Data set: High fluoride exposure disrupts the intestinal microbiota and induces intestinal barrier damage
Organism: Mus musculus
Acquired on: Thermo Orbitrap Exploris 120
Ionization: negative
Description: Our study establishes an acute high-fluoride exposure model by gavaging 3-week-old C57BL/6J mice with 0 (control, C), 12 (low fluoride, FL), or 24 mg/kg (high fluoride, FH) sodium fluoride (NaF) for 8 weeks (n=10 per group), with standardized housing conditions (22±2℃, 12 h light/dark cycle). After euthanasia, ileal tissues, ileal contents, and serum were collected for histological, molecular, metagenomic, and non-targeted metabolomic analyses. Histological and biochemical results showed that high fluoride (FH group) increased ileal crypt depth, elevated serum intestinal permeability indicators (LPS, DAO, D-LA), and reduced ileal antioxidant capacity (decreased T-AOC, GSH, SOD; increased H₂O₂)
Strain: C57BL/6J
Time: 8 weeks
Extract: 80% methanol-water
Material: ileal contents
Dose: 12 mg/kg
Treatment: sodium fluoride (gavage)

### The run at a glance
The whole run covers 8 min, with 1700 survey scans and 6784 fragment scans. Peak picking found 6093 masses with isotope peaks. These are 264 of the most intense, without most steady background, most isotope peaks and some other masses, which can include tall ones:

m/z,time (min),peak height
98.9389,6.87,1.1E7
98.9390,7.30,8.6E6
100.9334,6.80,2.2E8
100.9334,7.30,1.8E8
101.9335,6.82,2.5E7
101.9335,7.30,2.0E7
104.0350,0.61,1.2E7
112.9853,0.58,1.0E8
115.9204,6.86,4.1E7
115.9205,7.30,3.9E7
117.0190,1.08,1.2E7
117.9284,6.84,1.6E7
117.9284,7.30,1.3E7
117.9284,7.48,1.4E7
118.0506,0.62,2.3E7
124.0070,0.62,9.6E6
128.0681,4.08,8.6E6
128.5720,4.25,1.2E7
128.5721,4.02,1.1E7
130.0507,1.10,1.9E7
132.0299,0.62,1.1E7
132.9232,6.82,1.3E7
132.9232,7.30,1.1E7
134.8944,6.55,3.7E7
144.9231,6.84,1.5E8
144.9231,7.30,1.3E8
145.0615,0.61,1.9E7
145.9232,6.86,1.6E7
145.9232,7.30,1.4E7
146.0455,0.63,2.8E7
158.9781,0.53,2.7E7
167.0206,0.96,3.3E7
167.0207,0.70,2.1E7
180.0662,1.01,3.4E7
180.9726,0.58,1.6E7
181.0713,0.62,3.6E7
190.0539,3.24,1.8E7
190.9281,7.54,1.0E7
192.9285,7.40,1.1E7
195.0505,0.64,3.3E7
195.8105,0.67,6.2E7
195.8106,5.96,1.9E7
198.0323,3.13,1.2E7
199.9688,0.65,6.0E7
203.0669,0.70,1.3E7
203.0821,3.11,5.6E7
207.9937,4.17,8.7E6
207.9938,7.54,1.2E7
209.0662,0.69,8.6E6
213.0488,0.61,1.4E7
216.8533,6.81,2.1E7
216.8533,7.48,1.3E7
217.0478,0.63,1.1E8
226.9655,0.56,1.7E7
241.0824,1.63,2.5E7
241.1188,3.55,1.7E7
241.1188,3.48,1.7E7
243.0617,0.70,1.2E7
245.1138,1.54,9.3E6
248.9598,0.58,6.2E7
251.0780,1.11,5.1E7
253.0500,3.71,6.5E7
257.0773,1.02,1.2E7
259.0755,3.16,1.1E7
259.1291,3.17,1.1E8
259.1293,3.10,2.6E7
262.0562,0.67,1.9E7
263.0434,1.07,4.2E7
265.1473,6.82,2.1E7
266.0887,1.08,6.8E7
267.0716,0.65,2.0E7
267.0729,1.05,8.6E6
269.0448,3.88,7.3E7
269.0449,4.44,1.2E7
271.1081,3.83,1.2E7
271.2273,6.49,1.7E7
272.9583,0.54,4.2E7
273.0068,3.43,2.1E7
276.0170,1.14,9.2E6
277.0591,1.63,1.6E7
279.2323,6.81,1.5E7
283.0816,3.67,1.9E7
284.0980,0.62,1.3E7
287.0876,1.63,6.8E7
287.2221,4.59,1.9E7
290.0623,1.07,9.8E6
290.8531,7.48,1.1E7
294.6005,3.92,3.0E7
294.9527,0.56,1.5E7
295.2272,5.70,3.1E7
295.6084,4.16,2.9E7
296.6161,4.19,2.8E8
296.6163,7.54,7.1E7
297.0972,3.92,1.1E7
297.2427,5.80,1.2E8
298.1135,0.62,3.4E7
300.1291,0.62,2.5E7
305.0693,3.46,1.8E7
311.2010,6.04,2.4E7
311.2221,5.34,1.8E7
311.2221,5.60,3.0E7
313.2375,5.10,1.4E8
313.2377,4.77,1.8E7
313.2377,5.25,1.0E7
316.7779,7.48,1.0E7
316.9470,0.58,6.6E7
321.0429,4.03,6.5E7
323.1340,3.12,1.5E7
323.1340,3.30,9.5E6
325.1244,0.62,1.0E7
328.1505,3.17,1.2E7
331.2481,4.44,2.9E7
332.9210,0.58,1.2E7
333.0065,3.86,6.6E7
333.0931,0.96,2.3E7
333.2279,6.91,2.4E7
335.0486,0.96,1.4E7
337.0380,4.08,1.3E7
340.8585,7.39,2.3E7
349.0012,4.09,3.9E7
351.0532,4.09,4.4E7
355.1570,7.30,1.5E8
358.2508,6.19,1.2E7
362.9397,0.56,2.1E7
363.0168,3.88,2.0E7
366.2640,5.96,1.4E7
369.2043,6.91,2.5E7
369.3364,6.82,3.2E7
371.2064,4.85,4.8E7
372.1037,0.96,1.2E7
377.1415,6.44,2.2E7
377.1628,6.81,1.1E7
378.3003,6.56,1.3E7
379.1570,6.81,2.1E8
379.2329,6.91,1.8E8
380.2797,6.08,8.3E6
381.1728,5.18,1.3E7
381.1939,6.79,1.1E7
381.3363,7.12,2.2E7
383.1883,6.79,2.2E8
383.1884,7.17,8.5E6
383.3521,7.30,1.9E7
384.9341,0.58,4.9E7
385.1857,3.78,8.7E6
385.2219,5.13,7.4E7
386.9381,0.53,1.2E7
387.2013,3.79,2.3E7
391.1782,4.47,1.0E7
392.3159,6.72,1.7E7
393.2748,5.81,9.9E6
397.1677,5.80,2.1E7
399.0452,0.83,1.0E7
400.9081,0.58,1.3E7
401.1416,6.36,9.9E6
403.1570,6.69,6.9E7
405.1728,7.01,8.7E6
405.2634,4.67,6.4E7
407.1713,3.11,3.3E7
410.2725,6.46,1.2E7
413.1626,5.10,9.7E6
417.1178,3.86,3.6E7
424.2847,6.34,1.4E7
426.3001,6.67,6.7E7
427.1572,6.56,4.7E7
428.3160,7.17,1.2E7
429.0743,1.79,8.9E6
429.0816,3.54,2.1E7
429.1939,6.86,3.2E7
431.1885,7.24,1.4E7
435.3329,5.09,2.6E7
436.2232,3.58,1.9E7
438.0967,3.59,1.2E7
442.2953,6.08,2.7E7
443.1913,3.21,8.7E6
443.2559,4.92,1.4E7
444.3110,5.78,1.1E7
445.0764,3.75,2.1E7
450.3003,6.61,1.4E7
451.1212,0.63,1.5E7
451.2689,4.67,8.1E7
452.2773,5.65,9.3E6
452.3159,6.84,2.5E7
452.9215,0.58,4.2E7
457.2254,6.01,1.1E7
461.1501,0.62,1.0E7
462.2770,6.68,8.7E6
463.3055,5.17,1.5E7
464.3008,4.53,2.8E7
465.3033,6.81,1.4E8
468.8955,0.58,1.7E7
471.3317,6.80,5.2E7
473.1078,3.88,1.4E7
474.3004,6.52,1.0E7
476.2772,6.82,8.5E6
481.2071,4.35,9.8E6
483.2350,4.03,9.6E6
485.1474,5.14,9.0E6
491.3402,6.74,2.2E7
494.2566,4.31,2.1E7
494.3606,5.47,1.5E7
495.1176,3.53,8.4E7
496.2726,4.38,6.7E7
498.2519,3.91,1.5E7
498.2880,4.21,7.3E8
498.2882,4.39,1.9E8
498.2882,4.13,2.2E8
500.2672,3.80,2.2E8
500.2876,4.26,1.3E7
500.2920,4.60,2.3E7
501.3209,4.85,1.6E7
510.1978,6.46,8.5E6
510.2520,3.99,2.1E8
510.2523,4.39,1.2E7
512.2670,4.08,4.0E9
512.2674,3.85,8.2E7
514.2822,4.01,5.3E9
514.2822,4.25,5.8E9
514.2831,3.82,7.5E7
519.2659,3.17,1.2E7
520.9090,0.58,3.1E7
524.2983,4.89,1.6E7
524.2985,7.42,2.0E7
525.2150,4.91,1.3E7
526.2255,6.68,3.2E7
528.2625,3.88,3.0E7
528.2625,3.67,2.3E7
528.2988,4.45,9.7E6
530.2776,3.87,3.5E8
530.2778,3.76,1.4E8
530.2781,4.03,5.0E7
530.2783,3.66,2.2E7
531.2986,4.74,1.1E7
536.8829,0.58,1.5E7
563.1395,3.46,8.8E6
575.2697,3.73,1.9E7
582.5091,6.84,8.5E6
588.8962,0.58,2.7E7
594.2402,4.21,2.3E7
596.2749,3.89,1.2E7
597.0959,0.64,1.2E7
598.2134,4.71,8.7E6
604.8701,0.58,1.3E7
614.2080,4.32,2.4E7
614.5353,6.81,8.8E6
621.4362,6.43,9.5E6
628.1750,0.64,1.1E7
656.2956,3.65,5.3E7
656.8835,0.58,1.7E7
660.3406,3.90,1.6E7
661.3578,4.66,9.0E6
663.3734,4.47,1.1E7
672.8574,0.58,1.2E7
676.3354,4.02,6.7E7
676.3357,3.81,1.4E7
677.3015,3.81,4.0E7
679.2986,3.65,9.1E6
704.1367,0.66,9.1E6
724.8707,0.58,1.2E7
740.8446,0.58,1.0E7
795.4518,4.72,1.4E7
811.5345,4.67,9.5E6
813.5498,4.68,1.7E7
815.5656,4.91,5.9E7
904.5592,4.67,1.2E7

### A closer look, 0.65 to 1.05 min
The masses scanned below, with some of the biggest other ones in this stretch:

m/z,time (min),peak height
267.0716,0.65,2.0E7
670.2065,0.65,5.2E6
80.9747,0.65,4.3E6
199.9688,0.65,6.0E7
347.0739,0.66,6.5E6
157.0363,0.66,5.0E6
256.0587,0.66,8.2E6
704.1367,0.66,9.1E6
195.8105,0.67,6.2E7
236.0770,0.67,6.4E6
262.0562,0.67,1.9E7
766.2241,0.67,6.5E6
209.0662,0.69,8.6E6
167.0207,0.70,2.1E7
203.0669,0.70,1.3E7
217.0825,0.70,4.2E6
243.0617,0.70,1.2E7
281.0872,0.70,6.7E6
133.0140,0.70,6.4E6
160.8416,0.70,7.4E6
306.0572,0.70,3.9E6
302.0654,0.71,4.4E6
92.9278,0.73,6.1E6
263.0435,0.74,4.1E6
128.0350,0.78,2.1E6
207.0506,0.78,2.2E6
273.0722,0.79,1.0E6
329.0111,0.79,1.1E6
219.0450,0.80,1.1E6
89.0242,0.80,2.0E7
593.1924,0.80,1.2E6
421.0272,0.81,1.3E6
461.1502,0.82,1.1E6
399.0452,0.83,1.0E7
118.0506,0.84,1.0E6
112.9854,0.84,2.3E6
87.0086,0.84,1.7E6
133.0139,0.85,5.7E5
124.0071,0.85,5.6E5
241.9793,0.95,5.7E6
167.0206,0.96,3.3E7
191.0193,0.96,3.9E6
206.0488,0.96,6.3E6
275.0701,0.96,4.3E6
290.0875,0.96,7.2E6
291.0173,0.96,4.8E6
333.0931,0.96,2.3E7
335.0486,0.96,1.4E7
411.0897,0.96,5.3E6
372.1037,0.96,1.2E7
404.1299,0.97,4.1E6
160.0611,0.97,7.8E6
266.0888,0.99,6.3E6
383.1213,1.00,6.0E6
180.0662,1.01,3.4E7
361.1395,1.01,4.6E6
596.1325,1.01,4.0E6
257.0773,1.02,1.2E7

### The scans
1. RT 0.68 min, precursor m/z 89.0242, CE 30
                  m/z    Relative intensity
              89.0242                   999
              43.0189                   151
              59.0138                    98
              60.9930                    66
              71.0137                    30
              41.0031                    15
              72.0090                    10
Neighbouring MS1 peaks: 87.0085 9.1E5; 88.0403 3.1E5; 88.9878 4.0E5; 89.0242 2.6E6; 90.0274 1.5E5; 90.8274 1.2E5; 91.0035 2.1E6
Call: The ion is C3H5O3-. May be an in-source fragment. Estimated probability 1.00.
Peak assignments: 41.0031 = C2HO- (loss of CH4O2); 43.0189 = C2H3O- (loss of CH2O2); 59.0138 = C2H3O2- (loss of CH2O); 60.9930 = CHO3- (loss of C2H4); 71.0137 = C3H3O2- (loss of H2O); 89.0242 = C3H5O3- precursor

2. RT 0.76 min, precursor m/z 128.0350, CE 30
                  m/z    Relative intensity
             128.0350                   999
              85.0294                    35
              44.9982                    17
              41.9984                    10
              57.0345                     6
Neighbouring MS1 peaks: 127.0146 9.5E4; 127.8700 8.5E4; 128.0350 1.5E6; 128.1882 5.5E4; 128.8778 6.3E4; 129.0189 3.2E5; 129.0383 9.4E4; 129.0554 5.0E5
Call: The ion is C5H6NO3-. Estimated probability 1.00.
Peak assignments: 41.9984 = CNO- (loss of C4H6O2); 44.9982 = CHO2- (loss of C4H5NO); 57.0345 = C3H5O- (loss of C2HNO2); 85.0294 = C4H5O2- (loss of HNCO); 128.0350 = C5H6NO3- precursor

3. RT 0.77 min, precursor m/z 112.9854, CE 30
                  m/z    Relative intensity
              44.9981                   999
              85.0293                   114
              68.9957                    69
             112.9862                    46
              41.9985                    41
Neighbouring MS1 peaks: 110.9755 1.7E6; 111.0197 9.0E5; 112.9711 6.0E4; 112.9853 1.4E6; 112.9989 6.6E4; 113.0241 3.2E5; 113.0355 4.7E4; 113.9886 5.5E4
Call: Ion C2F3O2-, likely [M-H]- of C2HF3O2; structure open. Some main peaks are unassigned, so the spectrum may be mixed.

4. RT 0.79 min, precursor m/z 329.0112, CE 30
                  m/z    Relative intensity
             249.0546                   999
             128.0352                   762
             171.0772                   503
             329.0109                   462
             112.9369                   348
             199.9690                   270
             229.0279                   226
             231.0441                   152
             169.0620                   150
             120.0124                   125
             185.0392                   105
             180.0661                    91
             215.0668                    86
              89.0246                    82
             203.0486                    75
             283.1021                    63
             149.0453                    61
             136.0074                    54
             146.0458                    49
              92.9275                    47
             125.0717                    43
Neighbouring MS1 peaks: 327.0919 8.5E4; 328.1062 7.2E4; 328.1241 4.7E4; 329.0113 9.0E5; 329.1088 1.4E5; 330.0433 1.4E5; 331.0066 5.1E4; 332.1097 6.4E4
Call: Ion C8H13N2O8S2-, likely [M-H]- of C8H14N2O8S2; structure open. Estimated probability 0.99.
Structure candidates for C8H14N2O8S2 [M-H]-, most likely first: NC(CCC(=O)NC(CSS(=O)(=O)O)C(=O)O)C(=O)O (in silico), p=0.22; NC(CSS(=O)(=O)O)C(=O)NC(CCC(=O)O)C(=O)O, p=0.03; none of these, p=0.75
Peak assignments: 89.0246 = C3H5O3-; 112.9369 = HO3S2-; 120.0124 = C3H6NO2S-; 125.0717 = C6H9N2O-; 128.0352 = C5H6NO3-; 136.0074 = C3H6NO3S-; 146.0458 = C5H8NO4-; 169.0620 = C7H9N2O3-; 171.0772 = C7H11N2O3-; 185.0392 = C7H9N2O2S-; 199.9690 = C3H6NO5S2-; 203.0486 = C7H11N2O3S-; 215.0668 = C8H11N2O5-; 229.0279 = C8H9N2O4S-; 231.0441 = C8H11N2O4S- (loss of H2O4S); 249.0546 = C8H13N2O5S- (loss of SO3); 329.0109 = C8H13N2O8S2- precursor

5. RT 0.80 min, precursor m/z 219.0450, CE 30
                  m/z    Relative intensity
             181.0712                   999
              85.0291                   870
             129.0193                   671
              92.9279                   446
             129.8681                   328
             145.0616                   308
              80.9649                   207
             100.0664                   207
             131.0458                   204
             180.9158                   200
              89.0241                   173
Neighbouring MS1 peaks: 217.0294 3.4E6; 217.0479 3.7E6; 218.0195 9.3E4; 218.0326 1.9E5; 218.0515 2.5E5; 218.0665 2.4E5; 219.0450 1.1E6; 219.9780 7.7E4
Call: Formula: undetermined. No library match.

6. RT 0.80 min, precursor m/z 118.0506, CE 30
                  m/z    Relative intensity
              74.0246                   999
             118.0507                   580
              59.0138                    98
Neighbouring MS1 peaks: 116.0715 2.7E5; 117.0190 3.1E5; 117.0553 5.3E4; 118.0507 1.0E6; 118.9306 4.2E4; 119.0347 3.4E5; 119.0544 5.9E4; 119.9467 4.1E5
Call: Tentatively threonine, CC(O)C(N)C(=O)O (C4H9NO3, [M-H]-). Estimated probability 0.70. Class: Carboxylic acids and derivatives.
Structure candidates for C4H9NO3 [M-H]-, most likely first: threonine, CC(O)C(N)C(=O)O, p=0.70; none of these, p=0.30
Peak assignments: 59.0138 = C2H3O2- (loss of C2H5NO); 74.0246 = C2H4NO2- (loss of C2H4O); 118.0507 = C4H8NO3- precursor

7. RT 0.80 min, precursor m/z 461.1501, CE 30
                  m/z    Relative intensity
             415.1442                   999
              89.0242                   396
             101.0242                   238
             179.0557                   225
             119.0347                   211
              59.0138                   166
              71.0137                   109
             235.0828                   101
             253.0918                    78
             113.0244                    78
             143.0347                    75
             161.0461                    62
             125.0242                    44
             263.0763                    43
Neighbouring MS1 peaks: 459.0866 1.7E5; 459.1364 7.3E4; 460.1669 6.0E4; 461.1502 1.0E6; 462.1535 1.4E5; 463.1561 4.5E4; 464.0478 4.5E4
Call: The ion is C16H29O15-. Estimated probability 0.99.
Peak assignments: 59.0138 = C2H3O2-; 71.0137 = C3H3O2-; 89.0242 = C3H5O3-; 101.0242 = C4H5O3-; 113.0244 = C5H5O3-; 119.0347 = C4H7O4-; 125.0242 = C6H5O3-; 143.0347 = C6H7O4-; 161.0461 = C6H9O5-; 179.0557 = C6H11O6-; 235.0828 = C9H15O7-; 253.0918 = C9H17O8-; 263.0763 = C10H15O8-; 415.1442 = C15H27O13- (loss of CH2O2)

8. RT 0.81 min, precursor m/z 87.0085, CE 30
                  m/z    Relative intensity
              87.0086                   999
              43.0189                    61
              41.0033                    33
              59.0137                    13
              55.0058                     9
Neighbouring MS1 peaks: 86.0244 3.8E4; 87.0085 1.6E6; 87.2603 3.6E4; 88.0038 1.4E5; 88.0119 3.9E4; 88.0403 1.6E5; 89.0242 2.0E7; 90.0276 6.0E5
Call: The ion is C3H3O3-. May be an in-source fragment. Estimated probability 1.00.
Peak assignments: 41.0033 = C2HO- (loss of CH2O2); 43.0189 = C2H3O- (loss of CO2); 59.0137 = C2H3O2- (loss of CO); 87.0086 = C3H3O3- precursor

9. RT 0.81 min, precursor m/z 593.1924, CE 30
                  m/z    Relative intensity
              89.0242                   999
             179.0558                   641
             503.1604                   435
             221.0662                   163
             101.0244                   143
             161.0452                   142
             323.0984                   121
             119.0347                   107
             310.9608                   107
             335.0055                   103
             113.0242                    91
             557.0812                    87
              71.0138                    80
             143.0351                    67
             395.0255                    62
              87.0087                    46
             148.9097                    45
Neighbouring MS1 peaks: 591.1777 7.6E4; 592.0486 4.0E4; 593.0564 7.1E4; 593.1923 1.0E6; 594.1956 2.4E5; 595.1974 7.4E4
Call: The ion is C21H37O19-. Estimated probability 0.99.
Peak assignments: 71.0138 = C3H3O2-; 87.0087 = C3H3O3-; 89.0242 = C3H5O3-; 101.0244 = C4H5O3-; 113.0242 = C5H5O3-; 119.0347 = C4H7O4-; 143.0351 = C6H7O4-; 161.0452 = C6H9O5-; 179.0558 = C6H11O6-; 221.0662 = C8H13O7-; 323.0984 = C12H19O10-; 503.1604 = C18H31O16- (loss of C3H6O3)

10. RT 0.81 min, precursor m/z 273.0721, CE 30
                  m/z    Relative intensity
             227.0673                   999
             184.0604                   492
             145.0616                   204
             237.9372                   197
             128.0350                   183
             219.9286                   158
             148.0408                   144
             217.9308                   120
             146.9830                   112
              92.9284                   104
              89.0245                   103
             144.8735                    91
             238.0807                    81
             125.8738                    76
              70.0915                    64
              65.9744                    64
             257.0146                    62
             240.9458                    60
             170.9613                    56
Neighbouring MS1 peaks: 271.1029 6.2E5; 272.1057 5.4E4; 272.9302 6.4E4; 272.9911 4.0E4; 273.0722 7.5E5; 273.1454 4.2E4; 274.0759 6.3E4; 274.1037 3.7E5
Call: The ion is C10H13N2O7-. Estimated probability 0.92.
Peak assignments: 89.0245 = C3H5O3-; 128.0350 = C5H6NO3-; 145.0616 = C5H9N2O3-; 148.0408 = C8H6NO2-; 184.0604 = C8H10NO4- (loss of C2H3NO3); 227.0673 = C9H11N2O5- (loss of CH2O2)

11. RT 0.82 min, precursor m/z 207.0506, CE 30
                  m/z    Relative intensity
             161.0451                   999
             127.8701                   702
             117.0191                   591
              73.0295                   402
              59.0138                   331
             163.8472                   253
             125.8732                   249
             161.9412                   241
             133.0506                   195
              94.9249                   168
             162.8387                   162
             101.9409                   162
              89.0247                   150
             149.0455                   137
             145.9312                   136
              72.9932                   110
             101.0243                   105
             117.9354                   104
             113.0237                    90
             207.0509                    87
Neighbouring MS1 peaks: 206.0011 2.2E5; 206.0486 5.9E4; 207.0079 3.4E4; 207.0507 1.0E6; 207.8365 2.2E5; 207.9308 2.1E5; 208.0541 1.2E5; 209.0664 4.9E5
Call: The ion is C7H11O7-. Estimated probability 1.00.
Peak assignments: 59.0138 = C2H3O2-; 72.9932 = C2HO3-; 73.0295 = C3H5O2-; 89.0247 = C3H5O3-; 101.0243 = C4H5O3-; 113.0237 = C5H5O3- (loss of C2H6O4); 117.0191 = C4H5O4- (loss of C3H6O3); 133.0506 = C5H9O4- (loss of C2H2O3); 149.0455 = C5H9O5- (loss of C2H2O2); 161.0451 = C6H9O5- (loss of CH2O2); 207.0509 = C7H11O7- precursor

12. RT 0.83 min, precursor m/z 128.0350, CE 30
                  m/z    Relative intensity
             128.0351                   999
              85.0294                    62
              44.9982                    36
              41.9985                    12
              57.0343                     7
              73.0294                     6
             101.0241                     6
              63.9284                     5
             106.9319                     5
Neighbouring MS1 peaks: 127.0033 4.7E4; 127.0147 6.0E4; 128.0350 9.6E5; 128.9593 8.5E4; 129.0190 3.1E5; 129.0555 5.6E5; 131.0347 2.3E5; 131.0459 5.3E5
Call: Appears at about the same time as scan 4, whose fragments include this mass, so it may be a piece formed before the scan. Without that clue: The ion is C5H6NO3-. Estimated probability 1.00.
Peak assignments: 41.9985 = CNO- (loss of C4H6O2); 44.9982 = CHO2- (loss of C4H5NO); 57.0343 = C3H5O- (loss of C2HNO2); 73.0294 = C3H5O2- (loss of C2HNO); 85.0294 = C4H5O2- (loss of HNCO); 101.0241 = C4H5O3- (loss of HCN); 128.0351 = C5H6NO3- precursor

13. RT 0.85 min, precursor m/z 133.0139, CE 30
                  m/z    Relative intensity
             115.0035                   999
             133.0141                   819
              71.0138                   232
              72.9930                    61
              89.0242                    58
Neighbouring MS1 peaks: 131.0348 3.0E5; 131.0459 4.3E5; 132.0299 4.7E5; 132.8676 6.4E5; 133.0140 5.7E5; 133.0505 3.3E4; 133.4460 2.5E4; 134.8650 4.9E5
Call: Level 2: Malic acid | C4H6O5 | [M-H]- | C(C(=O)O)C(O)C(=O)O.
Peak assignments: 71.0138 = C3H3O2- (loss of CH2O3); 72.9930 = C2HO3- (loss of C2H4O2); 89.0242 = C3H5O3- (loss of CO2); 115.0035 = C4H3O4- (loss of H2O); 133.0141 = C4H5O5- precursor

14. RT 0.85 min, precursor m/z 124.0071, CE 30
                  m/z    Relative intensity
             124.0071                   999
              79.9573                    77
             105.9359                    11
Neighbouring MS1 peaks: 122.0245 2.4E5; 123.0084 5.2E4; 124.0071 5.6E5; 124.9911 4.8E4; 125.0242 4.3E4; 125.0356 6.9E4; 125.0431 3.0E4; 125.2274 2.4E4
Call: Likely Taurine, NCCS(=O)(=O)O (C2H7NO3S, [M-H]-). Estimated probability 0.71.
Structure candidates for C2H7NO3S [M-H]-, most likely first: Taurine, NCCS(=O)(=O)O, p=0.71; none of these, p=0.29

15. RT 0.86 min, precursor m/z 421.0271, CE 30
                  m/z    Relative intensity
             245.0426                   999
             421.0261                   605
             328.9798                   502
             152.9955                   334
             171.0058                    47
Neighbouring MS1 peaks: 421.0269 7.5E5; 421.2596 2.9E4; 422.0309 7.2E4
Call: Tentatively bis(glycerophospho)glycerol, O=P(O)(OCC(O)CO)OCC(O)COP(=O)(O)OCC(O)CO (C9H22O13P2, [M+Na-2H]-). This ion alone may not settle the call. Estimated probability 0.58.
Peak assignments: 245.0426 = C6H14O8P-; 328.9798 = C6H12NaO10P2- (loss of C3H8O3); 421.0261 = C9H20NaO13P2- precursor

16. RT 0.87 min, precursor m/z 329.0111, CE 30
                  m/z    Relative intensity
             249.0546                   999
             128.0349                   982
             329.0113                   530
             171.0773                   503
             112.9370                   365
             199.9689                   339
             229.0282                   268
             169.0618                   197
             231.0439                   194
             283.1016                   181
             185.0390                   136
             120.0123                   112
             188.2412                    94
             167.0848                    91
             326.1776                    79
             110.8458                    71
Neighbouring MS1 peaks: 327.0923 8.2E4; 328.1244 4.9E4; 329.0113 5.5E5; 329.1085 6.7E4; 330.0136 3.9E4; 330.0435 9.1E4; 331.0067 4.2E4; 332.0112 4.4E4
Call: Ion C8H13N2O8S2-, likely [M-H]- of C8H14N2O8S2; structure open. Estimated probability 0.97.
Structure candidates for C8H14N2O8S2 [M-H]-, most likely first: NC(CCC(=O)NC(CSS(=O)(=O)O)C(=O)O)C(=O)O (in silico), p=0.22; NC(CSS(=O)(=O)O)C(=O)NC(CCC(=O)O)C(=O)O, p=0.03; none of these, p=0.75
Peak assignments: 112.9370 = HO3S2-; 120.0123 = C3H6NO2S-; 128.0349 = C5H6NO3-; 169.0618 = C7H9N2O3-; 171.0773 = C7H11N2O3-; 185.0390 = C7H9N2O2S-; 199.9689 = C3H6NO5S2-; 229.0282 = C8H9N2O4S-; 231.0439 = C8H11N2O4S- (loss of H2O4S); 249.0546 = C8H13N2O5S- (loss of SO3); 329.0113 = C8H13N2O8S2- precursor

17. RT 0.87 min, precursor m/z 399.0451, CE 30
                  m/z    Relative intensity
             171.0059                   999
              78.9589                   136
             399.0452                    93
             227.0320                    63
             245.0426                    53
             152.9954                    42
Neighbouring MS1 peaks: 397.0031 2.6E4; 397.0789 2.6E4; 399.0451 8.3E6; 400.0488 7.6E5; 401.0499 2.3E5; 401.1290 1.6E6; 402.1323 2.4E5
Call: Elutes with scan 15, and the two masses fit one molecule, C9H22O13P2, as [M+Na-2H]- there and [M-H]- here. Tentatively bis(glycerophospho)glycerol, O=P(O)(OCC(O)CO)OCC(O)COP(=O)(O)OCC(O)CO (C9H22O13P2, [M-H]-). Estimated probability 0.64.
Structure candidates for C9H22O13P2 [M-H]-, most likely first: bis(glycerophospho)glycerol, O=P(O)(OCC(O)CO)OCC(O)COP(=O)(O)OCC(O)CO, p=0.64; O=P(O)(OCC(O)CO)OP(=O)(OCC(O)CO)OCC(O)CO, p=0.03; none of these, p=0.33
Peak assignments: 78.9589 = O3P-; 152.9954 = C3H6O5P-; 171.0059 = C3H8O6P-; 227.0320 = C6H12O7P-; 245.0426 = C6H14O8P-; 399.0452 = C9H21O13P2- precursor

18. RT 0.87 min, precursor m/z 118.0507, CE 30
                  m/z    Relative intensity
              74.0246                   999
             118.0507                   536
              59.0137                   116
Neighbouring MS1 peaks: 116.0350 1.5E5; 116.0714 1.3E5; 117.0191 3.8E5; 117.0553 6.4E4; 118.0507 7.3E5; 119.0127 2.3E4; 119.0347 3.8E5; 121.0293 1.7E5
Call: Tentatively threonine, CC(O)C(N)C(=O)O (C4H9NO3, [M-H]-). Estimated probability 0.70.
Structure candidates for C4H9NO3 [M-H]-, most likely first: threonine, CC(O)C(N)C(=O)O, p=0.70; none of these, p=0.30
Peak assignments: 59.0137 = C2H3O2- (loss of C2H5NO); 74.0246 = C2H4NO2- (loss of C2H4O); 118.0507 = C4H8NO3- precursor

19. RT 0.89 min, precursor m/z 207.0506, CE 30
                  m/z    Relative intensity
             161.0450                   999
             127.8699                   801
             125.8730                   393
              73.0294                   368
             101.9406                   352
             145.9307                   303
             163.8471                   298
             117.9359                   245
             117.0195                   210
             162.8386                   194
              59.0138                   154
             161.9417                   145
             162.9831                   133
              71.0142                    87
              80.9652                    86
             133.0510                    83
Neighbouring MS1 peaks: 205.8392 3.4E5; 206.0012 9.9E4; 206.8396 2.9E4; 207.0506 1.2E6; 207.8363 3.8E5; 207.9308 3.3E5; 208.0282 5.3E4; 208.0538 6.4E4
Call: The ion is C7H11O7-. Some main peaks are unassigned, so the spectrum may be mixed.

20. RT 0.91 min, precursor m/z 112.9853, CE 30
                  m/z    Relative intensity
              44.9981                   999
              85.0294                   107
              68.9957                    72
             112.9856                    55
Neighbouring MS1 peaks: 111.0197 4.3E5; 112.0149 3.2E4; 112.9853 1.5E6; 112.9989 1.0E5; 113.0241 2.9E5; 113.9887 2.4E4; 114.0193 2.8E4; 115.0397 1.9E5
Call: Ion C2F3O2-, likely [M-H]- of C2HF3O2; structure open. Some main peaks are unassigned, so the spectrum may be mixed.

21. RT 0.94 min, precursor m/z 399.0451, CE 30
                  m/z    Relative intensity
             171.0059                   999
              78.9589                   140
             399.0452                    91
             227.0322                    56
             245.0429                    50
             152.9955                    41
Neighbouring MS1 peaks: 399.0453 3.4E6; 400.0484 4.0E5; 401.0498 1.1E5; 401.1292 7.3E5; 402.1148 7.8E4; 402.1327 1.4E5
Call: Elutes with scan 15, and the two masses fit one molecule, C9H22O13P2, as [M+Na-2H]- there and [M-H]- here. Tentatively bis(glycerophospho)glycerol, O=P(O)(OCC(O)CO)OCC(O)COP(=O)(O)OCC(O)CO (C9H22O13P2, [M-H]-). Estimated probability 0.64.
Structure candidates for C9H22O13P2 [M-H]-, most likely first: bis(glycerophospho)glycerol, O=P(O)(OCC(O)CO)OCC(O)COP(=O)(O)OCC(O)CO, p=0.64; O=P(O)(OCC(O)CO)OP(=O)(OCC(O)CO)OCC(O)CO, p=0.03; none of these, p=0.33
Peak assignments: 78.9589 = O3P-; 152.9955 = C3H6O5P-; 171.0059 = C3H8O6P-; 227.0322 = C6H12O7P-; 245.0429 = C6H14O8P-; 399.0452 = C9H21O13P2- precursor

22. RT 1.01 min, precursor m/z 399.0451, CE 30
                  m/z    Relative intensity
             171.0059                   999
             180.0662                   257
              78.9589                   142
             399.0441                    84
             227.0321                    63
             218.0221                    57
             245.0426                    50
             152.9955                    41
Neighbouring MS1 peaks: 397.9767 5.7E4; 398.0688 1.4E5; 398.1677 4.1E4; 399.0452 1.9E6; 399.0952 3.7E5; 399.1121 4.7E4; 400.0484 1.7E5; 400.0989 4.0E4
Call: Appears at about the same time as scan 15, and the two masses fit one molecule, C9H22O13P2, as [M+Na-2H]- there and [M-H]- here. Tentatively bis(glycerophospho)glycerol, O=P(O)(OCC(O)CO)OCC(O)COP(=O)(O)OCC(O)CO (C9H22O13P2, [M-H]-). Estimated probability 0.62.
Structure candidates for C9H22O13P2 [M-H]-, most likely first: bis(glycerophospho)glycerol, O=P(O)(OCC(O)CO)OCC(O)COP(=O)(O)OCC(O)CO, p=0.62; O=P(O)(OCC(O)CO)OP(=O)(OCC(O)CO)OCC(O)CO, p=0.03; none of these, p=0.35
Peak assignments: 78.9589 = O3P-; 152.9955 = C3H6O5P-; 171.0059 = C3H8O6P-; 227.0321 = C6H12O7P-; 245.0426 = C6H14O8P-; 399.0441 = C9H21O13P2- precursor

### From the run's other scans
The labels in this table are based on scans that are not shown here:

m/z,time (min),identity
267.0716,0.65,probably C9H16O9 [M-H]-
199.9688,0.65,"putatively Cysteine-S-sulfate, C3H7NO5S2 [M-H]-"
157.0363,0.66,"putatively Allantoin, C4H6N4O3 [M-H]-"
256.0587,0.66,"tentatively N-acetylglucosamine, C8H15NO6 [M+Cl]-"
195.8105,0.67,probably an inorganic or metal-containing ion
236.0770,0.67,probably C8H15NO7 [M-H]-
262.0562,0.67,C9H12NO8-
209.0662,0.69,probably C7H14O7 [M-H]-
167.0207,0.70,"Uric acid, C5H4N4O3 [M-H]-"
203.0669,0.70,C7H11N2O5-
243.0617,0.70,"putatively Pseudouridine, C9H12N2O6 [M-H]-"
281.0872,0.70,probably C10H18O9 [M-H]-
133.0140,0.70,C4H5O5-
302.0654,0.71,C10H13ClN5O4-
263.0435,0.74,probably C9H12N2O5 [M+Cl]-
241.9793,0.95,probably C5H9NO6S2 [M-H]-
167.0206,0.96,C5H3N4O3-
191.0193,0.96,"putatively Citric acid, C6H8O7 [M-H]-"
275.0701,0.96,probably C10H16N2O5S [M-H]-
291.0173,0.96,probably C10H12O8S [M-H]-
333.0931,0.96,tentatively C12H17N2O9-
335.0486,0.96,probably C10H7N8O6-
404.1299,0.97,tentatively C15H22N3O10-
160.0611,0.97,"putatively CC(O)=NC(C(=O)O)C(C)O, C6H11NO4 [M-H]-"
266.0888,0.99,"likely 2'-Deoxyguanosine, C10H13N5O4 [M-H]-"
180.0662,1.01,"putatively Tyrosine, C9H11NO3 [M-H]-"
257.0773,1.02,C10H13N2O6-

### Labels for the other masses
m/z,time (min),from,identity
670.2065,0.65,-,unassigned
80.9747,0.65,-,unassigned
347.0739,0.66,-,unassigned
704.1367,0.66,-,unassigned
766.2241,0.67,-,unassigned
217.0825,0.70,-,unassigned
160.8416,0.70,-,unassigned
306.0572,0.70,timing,probably [M+NO3]- of the molecule that gives 243.0617 (putatively Pseudouridine)
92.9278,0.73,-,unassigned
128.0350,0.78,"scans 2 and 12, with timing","C5H6NO3-, probably an in-source fragment of the molecule that gives 329.0111 (C8H14N2O8S2)"
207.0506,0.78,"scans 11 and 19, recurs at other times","C7H11O7- (perhaps background, or a peak's tail)"
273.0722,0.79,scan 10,C10H13N2O7-
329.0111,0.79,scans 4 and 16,probably C8H14N2O8S2 [M-H]-
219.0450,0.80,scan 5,unassigned
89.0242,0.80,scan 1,C3H5O3-
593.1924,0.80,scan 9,C21H37O19-
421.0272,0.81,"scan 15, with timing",probably [M+Na-2H]- of the molecule that gives 399.0452 (tentatively bis(glycerophospho)glycerol)
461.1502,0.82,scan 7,C16H29O15-
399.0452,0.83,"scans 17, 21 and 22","tentatively bis(glycerophospho)glycerol, C9H22O13P2 [M-H]-"
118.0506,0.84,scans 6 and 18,"tentatively threonine, C4H9NO3 [M-H]-"
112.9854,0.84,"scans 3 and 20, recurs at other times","probably C2HF3O2 [M-H]- (the spectrum may be mixed) (perhaps background, or a peak's tail)"
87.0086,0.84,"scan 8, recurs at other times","C3H3O3- (perhaps background, or a peak's tail)"
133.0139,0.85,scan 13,"putatively Malic acid, C4H6O5 [M-H]-"
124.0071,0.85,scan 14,"likely Taurine, C2H7NO3S [M-H]-"
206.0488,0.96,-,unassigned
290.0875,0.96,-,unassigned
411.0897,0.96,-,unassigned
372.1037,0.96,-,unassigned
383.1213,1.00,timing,probably [2M+Na-2H]- of the molecule that gives 180.0662 (putatively Tyrosine)
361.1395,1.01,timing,probably [2M-H]- of the molecule that gives 180.0662 (putatively Tyrosine)
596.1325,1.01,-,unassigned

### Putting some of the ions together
- At 0.70 min, 2 masses probably come from one molecule, putatively Pseudouridine (C9H12N2O6): 243.0617 [M-H]- and 306.0572 [M+NO3]-.
- At 0.79 min, 2 masses probably come from one molecule, C8H14N2O8S2: 329.0111 [M-H]- and 128.0350 fragment.
- At 0.83 min, 2 masses probably come from one molecule, tentatively bis(glycerophospho)glycerol (C9H22O13P2): 399.0452 [M-H]- and 421.0272 [M+Na-2H]-.
- At 1.01 min, 3 masses probably come from one molecule, putatively Tyrosine (C9H11NO3): 180.0662 [M-H]-, 361.1395 [2M-H]- and 383.1213 [2M+Na-2H]-.